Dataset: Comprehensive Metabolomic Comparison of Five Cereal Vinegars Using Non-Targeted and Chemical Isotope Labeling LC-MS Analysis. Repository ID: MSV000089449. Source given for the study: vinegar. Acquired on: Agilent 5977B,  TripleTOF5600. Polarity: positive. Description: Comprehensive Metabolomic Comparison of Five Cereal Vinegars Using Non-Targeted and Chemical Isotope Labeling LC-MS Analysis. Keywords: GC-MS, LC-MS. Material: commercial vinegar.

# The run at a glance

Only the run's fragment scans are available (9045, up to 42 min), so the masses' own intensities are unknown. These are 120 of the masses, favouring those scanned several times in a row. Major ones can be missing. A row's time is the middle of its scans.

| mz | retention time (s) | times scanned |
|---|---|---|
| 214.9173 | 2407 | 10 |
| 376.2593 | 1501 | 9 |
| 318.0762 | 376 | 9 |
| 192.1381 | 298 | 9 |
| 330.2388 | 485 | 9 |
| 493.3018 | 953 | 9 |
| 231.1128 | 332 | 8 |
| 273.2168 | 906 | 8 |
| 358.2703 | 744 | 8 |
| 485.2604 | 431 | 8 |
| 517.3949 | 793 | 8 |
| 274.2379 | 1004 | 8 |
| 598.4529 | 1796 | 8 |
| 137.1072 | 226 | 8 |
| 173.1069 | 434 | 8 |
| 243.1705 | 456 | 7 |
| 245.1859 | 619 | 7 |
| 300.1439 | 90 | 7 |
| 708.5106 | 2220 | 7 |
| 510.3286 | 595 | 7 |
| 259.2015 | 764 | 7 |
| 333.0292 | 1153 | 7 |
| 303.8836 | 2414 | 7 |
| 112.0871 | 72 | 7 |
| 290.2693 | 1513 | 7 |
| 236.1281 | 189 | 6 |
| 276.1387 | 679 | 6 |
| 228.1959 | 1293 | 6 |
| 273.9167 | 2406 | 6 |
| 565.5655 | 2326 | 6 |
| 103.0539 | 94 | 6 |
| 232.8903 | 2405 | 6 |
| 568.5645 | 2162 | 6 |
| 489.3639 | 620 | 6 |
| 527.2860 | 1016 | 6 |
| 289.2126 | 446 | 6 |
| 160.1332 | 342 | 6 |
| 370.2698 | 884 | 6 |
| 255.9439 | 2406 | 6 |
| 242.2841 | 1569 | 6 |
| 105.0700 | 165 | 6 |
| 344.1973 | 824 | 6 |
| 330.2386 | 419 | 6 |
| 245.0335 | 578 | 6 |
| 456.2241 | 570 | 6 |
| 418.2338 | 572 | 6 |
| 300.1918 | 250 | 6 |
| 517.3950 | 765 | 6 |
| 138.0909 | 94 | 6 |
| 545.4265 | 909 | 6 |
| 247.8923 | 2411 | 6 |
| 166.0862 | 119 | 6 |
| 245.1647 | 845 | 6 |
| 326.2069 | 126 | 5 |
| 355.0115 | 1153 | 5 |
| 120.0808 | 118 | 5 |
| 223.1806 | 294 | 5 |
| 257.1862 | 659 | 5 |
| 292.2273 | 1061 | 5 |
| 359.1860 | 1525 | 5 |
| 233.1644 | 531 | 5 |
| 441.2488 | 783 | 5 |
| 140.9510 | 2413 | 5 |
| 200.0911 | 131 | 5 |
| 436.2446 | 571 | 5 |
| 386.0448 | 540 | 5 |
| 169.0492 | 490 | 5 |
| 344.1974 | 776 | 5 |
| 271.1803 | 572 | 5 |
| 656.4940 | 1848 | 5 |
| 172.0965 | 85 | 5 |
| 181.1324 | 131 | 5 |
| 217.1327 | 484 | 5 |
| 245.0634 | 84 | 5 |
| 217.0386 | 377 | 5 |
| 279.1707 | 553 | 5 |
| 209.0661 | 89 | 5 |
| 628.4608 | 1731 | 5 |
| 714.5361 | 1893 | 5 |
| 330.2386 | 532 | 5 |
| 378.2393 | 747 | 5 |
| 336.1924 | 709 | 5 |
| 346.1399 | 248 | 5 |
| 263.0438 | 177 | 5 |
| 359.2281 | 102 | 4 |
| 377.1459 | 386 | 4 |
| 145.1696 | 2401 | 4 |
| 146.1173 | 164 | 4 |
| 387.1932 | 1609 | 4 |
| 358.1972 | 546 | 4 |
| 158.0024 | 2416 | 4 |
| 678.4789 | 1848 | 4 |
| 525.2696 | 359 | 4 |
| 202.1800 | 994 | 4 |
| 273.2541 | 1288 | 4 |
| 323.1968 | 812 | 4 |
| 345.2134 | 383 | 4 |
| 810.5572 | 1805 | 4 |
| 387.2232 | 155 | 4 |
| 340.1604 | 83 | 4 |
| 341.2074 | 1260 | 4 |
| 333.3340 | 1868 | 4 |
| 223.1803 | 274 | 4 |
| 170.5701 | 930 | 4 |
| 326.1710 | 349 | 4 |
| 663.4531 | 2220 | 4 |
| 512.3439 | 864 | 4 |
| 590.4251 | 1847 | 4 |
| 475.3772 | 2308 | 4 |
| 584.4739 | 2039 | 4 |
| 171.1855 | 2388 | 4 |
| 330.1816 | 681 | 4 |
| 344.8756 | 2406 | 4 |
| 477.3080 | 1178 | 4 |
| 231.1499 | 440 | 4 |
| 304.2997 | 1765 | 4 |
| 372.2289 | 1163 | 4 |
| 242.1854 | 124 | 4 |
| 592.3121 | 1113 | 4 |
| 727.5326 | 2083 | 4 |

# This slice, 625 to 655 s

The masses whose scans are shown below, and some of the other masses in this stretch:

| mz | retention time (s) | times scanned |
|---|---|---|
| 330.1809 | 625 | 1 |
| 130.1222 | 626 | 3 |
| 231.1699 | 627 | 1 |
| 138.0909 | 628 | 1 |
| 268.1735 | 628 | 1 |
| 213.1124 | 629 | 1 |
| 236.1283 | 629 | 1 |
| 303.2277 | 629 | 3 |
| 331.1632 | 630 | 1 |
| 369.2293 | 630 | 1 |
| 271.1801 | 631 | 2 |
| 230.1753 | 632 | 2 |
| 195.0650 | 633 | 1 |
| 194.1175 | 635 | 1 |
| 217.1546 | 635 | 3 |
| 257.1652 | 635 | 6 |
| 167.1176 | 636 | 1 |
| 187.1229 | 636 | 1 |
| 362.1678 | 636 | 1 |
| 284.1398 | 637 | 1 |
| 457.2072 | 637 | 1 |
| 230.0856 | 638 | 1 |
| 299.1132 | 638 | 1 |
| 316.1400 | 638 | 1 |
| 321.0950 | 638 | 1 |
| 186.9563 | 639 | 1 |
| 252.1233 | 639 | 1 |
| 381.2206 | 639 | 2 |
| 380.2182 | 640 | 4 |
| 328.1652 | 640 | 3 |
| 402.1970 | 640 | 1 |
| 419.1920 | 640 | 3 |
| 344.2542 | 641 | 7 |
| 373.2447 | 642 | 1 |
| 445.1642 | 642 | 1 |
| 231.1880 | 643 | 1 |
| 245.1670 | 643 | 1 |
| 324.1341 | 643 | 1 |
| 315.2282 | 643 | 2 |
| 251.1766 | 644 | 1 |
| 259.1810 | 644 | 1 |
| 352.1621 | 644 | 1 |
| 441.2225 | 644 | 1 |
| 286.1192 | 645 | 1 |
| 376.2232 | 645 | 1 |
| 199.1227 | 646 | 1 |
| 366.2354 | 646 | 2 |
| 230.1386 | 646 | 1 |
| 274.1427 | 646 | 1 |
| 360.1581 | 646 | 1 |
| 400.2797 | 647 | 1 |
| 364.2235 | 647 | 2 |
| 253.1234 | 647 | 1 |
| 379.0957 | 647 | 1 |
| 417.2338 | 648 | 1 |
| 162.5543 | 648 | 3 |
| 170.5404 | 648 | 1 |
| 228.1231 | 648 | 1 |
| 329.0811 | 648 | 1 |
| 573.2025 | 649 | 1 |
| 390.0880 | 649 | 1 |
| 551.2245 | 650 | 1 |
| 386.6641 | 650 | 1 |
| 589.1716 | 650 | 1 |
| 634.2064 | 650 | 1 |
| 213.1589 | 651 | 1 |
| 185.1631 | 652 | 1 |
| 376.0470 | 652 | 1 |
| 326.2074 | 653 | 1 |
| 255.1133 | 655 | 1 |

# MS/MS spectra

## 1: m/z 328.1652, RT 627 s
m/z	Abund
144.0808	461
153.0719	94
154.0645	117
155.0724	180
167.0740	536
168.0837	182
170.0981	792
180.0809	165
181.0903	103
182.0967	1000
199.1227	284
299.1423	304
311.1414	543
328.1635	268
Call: Ion C18H22N3O3+, likely [M+H]+ of C18H21N3O3; structure open.
Chance of each structure for C18H21N3O3 [M+H]+: CC1(C)c2[nH]c3ccccc3c2CC2C(=O)N(CCO)CC(=O)N21 (5%); NC(CCC(=O)Nc1c2c(cc3ccccc13)CCNC2)C(=O)O (in silico) (5%); other (90%)

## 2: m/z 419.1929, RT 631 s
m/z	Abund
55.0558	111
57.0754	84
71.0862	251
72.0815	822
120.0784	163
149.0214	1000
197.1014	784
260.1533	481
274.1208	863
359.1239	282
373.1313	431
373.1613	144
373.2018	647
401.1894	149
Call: Tentatively Cc1cc(C)cc(C(=O)N(NC(=O)c2ccc3c(c2C)OCCO3)C(C)(C)C)c1 (C23H28N2O4, [M+Na]+).
Chance of each structure for C23H28N2O4 [M+Na]+: Cc1cc(C)cc(C(=O)N(NC(=O)c2ccc3c(c2C)OCCO3)C(C)(C)C)c1 (66%); other (34%)

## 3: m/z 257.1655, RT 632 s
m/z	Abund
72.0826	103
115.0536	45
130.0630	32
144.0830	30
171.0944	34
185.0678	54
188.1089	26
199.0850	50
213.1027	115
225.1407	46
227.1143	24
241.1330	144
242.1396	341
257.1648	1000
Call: Ion formula probably C16H21N2O+. This scan alone may not settle the call.

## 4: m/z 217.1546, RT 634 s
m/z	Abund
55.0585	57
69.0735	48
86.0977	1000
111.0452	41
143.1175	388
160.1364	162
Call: Ion C10H21N2O3+, likely [M+H]+ of C10H20N2O3; structure open. Likely class: Carboxylic acids and derivatives.

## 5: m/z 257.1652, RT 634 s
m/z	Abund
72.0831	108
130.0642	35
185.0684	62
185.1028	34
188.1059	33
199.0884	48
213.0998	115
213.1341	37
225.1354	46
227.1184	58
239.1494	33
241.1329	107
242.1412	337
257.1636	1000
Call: Ion C16H21N2O+, likely [M+H]+ of C16H20N2O; structure open. This scan alone may not settle the call.

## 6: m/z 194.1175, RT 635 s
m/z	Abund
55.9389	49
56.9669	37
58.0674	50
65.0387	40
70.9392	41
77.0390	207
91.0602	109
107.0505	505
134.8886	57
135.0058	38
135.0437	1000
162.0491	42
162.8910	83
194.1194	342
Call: Composition C11H16NO2+; not identified further.

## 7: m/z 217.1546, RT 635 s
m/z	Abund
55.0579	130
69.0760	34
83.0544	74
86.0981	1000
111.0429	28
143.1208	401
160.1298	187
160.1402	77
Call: Ion formula probably C10H21N2O3+. The call may need more than this one scan. Much of the strong signal is not assigned to this ion.

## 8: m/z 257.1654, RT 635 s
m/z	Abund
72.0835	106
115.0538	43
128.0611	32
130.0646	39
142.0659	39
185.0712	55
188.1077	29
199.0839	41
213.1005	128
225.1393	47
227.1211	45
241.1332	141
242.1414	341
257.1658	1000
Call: Ion C16H21N2O+, likely [M+H]+ of C16H20N2O; structure open.

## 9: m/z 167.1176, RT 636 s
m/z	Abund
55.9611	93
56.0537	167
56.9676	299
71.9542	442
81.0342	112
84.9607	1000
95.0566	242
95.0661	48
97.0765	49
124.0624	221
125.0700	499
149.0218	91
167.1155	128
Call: Ion C9H15N2O+, likely [M+H]+ of C9H14N2O; structure open. Much of the strong signal is not assigned to this ion.

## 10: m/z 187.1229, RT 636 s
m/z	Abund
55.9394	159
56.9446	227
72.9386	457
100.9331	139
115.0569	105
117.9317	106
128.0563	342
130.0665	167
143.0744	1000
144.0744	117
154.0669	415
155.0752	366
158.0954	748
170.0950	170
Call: Ion formula probably C12H15N2+. The call may need more than this one scan. Much of the strong signal is not assigned to this ion.

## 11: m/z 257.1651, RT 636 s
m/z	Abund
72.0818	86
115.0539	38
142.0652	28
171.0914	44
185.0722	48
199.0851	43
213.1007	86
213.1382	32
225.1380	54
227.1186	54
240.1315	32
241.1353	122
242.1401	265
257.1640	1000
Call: Ion C16H21N2O+, likely [M+H]+ of C16H20N2O; structure open.

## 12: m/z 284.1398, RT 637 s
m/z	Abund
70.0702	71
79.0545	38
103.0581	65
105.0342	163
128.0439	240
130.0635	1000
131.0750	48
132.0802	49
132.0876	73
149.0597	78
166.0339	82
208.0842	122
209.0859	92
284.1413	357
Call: Ion C16H18N3O2+, likely [M+H]+ of C16H17N3O2; structure open. Much of the strong signal is not assigned to this ion.

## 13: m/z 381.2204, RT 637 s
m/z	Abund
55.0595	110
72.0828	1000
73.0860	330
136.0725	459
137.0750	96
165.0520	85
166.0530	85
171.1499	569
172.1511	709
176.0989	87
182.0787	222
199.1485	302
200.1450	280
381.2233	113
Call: Composition C19H30N3O5+; not identified further. The selected precursor is its M+1 isotope peak.

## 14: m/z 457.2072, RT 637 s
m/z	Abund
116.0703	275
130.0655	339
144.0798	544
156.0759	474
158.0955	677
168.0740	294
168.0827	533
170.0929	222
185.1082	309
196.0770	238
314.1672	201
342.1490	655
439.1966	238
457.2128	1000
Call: Ion formula probably C23H29N4O6+.

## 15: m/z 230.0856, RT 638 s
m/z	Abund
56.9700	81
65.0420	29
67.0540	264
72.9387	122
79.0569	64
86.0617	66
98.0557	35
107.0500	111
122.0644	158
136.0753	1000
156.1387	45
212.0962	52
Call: Ranked ion formulas (unconfirmed): C10H16NO3S+ 0.24. Fragments with one fitting formula: 107.0500 C7H7O+, 67.0540 C5H7+.

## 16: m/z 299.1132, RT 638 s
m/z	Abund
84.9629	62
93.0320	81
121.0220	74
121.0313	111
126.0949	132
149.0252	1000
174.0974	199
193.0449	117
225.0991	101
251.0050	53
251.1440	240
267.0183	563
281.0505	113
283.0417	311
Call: Ion formula probably C15H15N4O3+. This ion alone may not settle the call. Much of the strong signal is not assigned to this ion.

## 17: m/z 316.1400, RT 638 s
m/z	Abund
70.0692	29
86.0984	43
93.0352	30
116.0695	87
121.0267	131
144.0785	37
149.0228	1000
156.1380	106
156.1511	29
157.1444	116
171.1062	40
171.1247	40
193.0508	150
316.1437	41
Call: Ion formula probably C15H18N5O3+.

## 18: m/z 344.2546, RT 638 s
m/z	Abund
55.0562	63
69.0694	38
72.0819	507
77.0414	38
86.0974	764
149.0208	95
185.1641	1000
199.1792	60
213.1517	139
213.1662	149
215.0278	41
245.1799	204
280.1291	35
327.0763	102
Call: Ion C17H34N3O4+, likely [M+H]+ of C17H33N3O4; structure open. Likely class: Polypeptides. This scan alone may not settle the call.
Chance of each structure for C17H33N3O4 [M+H]+: Val-Ile-Ile, CCC(C)C(NC(=O)C(NC(=O)C(N)C(C)C)C(C)CC)C(=O)O (5%); Val-Ile-Leu, CCC(C)C(NC(=O)C(N)C(C)C)C(=O)NC(CC(C)C)C(=O)O (4%); Val-Leu-Ile, CCC(C)C(NC(=O)C(CC(C)C)NC(=O)C(N)C(C)C)C(=O)O (3%); other (88%)

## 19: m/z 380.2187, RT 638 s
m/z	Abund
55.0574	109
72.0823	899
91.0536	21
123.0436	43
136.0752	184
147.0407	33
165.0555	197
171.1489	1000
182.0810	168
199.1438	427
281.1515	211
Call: [M+H]+ of C19H29N3O5; a weak lead is Val-Val-Tyr, CC(C)C(N)C(=O)NC(C(=O)NC(Cc1ccc(O)cc1)C(=O)O)C(C)C or something close to it. Likely class: Polypeptides.
Chance of each structure for C19H29N3O5 [M+H]+: Val-Val-Tyr, CC(C)C(N)C(=O)NC(C(=O)NC(Cc1ccc(O)cc1)C(=O)O)C(C)C (41%); other (59%)

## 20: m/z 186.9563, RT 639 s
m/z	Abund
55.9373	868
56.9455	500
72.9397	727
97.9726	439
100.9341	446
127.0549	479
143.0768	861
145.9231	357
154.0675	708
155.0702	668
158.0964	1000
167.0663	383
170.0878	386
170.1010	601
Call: Not annotated.

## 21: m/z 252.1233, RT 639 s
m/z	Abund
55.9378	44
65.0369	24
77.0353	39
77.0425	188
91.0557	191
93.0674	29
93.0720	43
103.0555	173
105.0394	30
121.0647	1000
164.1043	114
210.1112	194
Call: Composition C13H18NO4+; not identified further.

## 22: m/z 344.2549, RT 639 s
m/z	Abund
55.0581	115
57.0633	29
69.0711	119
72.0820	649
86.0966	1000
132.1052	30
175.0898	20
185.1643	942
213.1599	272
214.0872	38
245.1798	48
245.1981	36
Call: Ion C17H34N3O4+, likely [M+H]+ of C17H33N3O4; structure open. Likely class: Polypeptides.
Chance of each structure for C17H33N3O4 [M+H]+: Val-Ile-Ile, CCC(C)C(NC(=O)C(NC(=O)C(N)C(C)C)C(C)CC)C(=O)O (6%); Val-Ile-Leu, CCC(C)C(NC(=O)C(N)C(C)C)C(=O)NC(CC(C)C)C(=O)O (4%); Val-Leu-Ile, CCC(C)C(NC(=O)C(CC(C)C)NC(=O)C(N)C(C)C)C(=O)O (3%); other (87%)

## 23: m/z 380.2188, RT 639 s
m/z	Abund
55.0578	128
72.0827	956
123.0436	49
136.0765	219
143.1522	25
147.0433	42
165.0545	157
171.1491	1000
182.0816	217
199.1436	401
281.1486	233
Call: [M+H]+ of C19H29N3O5; a weak lead is Val-Val-Tyr, CC(C)C(N)C(=O)NC(C(=O)NC(Cc1ccc(O)cc1)C(=O)O)C(C)C or something close to it. Likely class: Polypeptides.
Chance of each structure for C19H29N3O5 [M+H]+: Val-Val-Tyr, CC(C)C(N)C(=O)NC(C(=O)NC(Cc1ccc(O)cc1)C(=O)O)C(C)C (41%); other (59%)

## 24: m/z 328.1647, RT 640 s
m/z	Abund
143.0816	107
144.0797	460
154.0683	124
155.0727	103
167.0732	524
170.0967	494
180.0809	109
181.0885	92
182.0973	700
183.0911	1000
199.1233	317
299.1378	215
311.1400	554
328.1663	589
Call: Ion C18H22N3O3+, likely [M+H]+ of C18H21N3O3; structure open.
Chance of each structure for C18H21N3O3 [M+H]+: CC1(C)c2[nH]c3ccccc3c2CC2C(=O)N(CCO)CC(=O)N21 (5%); NC(CCC(=O)Nc1c2c(cc3ccccc13)CCNC2)C(=O)O (in silico) (5%); other (90%)

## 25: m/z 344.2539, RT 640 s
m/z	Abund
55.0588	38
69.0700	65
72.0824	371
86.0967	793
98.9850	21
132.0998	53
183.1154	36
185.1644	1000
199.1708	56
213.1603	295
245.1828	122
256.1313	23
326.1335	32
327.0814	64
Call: Ion C17H34N3O4+, likely [M+H]+ of C17H33N3O4; structure open. Likely class: Polypeptides.
Chance of each structure for C17H33N3O4 [M+H]+: Val-Ile-Ile, CCC(C)C(NC(=O)C(NC(=O)C(N)C(C)C)C(C)CC)C(=O)O (6%); Val-Ile-Leu, CCC(C)C(NC(=O)C(N)C(C)C)C(=O)NC(CC(C)C)C(=O)O (4%); Val-Leu-Ile, CCC(C)C(NC(=O)C(CC(C)C)NC(=O)C(N)C(C)C)C(=O)O (3%); other (87%)

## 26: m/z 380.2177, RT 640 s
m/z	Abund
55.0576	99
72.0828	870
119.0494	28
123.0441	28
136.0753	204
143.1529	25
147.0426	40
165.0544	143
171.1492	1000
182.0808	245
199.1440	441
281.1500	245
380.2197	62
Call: [M+H]+ of C19H29N3O5; a weak lead is Val-Val-Tyr, CC(C)C(N)C(=O)NC(C(=O)NC(Cc1ccc(O)cc1)C(=O)O)C(C)C or something close to it. Likely class: Polypeptides.
Chance of each structure for C19H29N3O5 [M+H]+: Val-Val-Tyr, CC(C)C(N)C(=O)NC(C(=O)NC(Cc1ccc(O)cc1)C(=O)O)C(C)C (41%); other (59%)

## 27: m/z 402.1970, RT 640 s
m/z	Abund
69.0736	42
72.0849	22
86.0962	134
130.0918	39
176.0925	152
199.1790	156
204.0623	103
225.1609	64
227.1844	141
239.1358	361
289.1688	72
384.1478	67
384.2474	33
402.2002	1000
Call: Elutes with scan 19, and together they fit one molecule, C19H29N3O5, as [M+H]+ there and [M+Na]+ here. [M+Na]+ of C19H29N3O5; a weak lead is Val-Val-Tyr, CC(C)C(N)C(=O)NC(C(=O)NC(Cc1ccc(O)cc1)C(=O)O)C(C)C or something close to it. Likely class: Polypeptides. This ion alone may not settle the call.

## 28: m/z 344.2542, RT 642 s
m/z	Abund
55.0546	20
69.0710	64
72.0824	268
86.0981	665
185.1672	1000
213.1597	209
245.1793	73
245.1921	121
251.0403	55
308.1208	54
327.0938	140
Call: Ion formula probably C17H34N3O4+. This scan alone may not settle the call. Much of the strong signal is not assigned to this ion.

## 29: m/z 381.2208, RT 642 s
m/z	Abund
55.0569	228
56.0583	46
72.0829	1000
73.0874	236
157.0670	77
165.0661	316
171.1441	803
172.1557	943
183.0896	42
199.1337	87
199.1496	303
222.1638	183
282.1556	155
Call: Ion formula probably C19H30N3O5+. The selected precursor is its M+1 isotope peak.

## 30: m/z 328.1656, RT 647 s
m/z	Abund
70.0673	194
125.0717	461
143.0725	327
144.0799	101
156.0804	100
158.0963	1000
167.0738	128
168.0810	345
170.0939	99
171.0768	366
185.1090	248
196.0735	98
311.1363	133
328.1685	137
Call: Ion C18H22N3O3+, likely [M+H]+ of C18H21N3O3; structure open. Likely class: Harmala alkaloids.
Chance of each structure for C18H21N3O3 [M+H]+: CC1NC(C(=O)N2CCCC2C(=O)O)Cc2c1[nH]c1ccccc21 (in silico) (17%); other (83%)

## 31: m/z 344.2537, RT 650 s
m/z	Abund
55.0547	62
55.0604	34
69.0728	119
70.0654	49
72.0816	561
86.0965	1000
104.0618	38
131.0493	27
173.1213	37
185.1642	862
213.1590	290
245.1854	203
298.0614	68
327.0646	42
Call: Ion C17H34N3O4+, likely [M+H]+ of C17H33N3O4; structure open. Likely class: Polypeptides.
Chance of each structure for C17H33N3O4 [M+H]+: Val-Ile-Ile, CCC(C)C(NC(=O)C(NC(=O)C(N)C(C)C)C(C)CC)C(=O)O (6%); Val-Ile-Leu, CCC(C)C(NC(=O)C(N)C(C)C)C(=O)NC(CC(C)C)C(=O)O (4%); Val-Leu-Ile, CCC(C)C(NC(=O)C(CC(C)C)NC(=O)C(N)C(C)C)C(=O)O (3%); other (87%)

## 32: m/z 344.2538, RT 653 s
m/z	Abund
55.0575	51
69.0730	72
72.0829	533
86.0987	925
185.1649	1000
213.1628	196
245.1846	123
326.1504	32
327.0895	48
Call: Ion formula probably C17H34N3O4+. This ion alone may not settle the call. Much of the strong signal is not assigned to this ion.

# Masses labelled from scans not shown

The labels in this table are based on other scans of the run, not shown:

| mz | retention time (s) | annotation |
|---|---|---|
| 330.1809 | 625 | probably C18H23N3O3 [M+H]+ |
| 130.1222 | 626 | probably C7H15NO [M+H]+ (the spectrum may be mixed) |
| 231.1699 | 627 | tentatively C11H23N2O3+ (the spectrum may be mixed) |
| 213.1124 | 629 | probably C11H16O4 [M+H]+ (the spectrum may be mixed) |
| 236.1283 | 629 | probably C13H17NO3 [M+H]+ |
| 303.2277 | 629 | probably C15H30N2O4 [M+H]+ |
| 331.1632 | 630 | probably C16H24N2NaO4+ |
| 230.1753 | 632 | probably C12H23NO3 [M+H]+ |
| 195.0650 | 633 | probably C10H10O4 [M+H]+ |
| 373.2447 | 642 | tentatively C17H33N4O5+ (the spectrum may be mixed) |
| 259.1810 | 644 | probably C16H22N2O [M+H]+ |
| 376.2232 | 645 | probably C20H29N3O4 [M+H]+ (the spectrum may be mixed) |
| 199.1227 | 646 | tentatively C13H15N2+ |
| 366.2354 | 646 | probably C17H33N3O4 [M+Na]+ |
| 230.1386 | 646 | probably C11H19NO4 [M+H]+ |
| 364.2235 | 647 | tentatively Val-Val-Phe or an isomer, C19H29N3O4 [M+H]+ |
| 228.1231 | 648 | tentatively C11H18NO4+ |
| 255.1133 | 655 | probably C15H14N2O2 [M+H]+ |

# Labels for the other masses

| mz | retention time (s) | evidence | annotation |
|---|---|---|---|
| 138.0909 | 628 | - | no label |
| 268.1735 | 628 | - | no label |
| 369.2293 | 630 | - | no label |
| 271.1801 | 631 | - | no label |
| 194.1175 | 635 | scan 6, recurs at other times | C11H16NO2+ (perhaps background, or a peak's tail) |
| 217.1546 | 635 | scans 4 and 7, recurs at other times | probably C10H20N2O3 [M+H]+ (perhaps background, or a peak's tail) |
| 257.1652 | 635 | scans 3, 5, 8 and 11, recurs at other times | probably C16H20N2O [M+H]+ (perhaps background, or a peak's tail) |
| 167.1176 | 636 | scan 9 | probably C9H14N2O [M+H]+ (the spectrum may be mixed) |
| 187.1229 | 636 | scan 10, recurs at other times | tentatively C12H15N2+ (the spectrum may be mixed) (perhaps background, or a peak's tail) |
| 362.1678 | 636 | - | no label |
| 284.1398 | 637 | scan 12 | probably C16H17N3O2 [M+H]+ (the spectrum may be mixed) |
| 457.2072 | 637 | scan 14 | tentatively C23H29N4O6+ |
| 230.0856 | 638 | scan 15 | no label |
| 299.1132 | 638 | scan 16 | tentatively C15H15N4O3+ (the spectrum may be mixed) |
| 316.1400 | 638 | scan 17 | tentatively C15H18N5O3+ |
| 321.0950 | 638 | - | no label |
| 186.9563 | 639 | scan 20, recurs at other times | no label (perhaps background, or a peak's tail) |
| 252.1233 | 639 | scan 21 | C13H18NO4+ |
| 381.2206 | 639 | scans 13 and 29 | perhaps an isotope peak of C19H30N3O5+ |
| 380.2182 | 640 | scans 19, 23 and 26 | tentatively Val-Val-Tyr or an isomer, C19H29N3O5 [M+H]+ |
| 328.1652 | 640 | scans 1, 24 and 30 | probably C18H21N3O3 [M+H]+ |
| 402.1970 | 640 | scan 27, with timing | probably [M+Na]+ of the molecule that gives 380.2182 (tentatively Val-Val-Tyr or an isomer) |
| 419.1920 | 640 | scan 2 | tentatively Cc1cc(C)cc(C(=O)N(NC(=O)c2ccc3c(c2C)OCCO3)C(C)(C)C)c1, C23H28N2O4 [M+Na]+ |
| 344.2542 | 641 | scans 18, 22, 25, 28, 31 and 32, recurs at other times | probably C17H33N3O4 [M+H]+ (perhaps background, or a peak's tail) |
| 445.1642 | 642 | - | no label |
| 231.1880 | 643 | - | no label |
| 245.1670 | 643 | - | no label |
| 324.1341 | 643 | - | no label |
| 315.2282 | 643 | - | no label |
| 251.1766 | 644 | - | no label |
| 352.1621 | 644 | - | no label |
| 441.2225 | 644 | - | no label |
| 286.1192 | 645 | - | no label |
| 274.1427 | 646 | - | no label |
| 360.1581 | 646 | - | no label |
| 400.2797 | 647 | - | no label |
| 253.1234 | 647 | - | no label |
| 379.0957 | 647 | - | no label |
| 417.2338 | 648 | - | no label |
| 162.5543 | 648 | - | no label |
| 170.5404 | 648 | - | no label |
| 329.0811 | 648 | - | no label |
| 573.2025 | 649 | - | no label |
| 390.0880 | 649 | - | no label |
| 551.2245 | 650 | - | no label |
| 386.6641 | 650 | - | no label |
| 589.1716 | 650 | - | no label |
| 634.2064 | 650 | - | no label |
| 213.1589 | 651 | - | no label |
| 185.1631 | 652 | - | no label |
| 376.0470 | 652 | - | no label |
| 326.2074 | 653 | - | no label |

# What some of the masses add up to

- At 640 s, 2 masses probably come from one molecule, tentatively Val-Val-Tyr or an isomer (C19H29N3O5): 380.2182 [M+H]+ and 402.1970 [M+Na]+.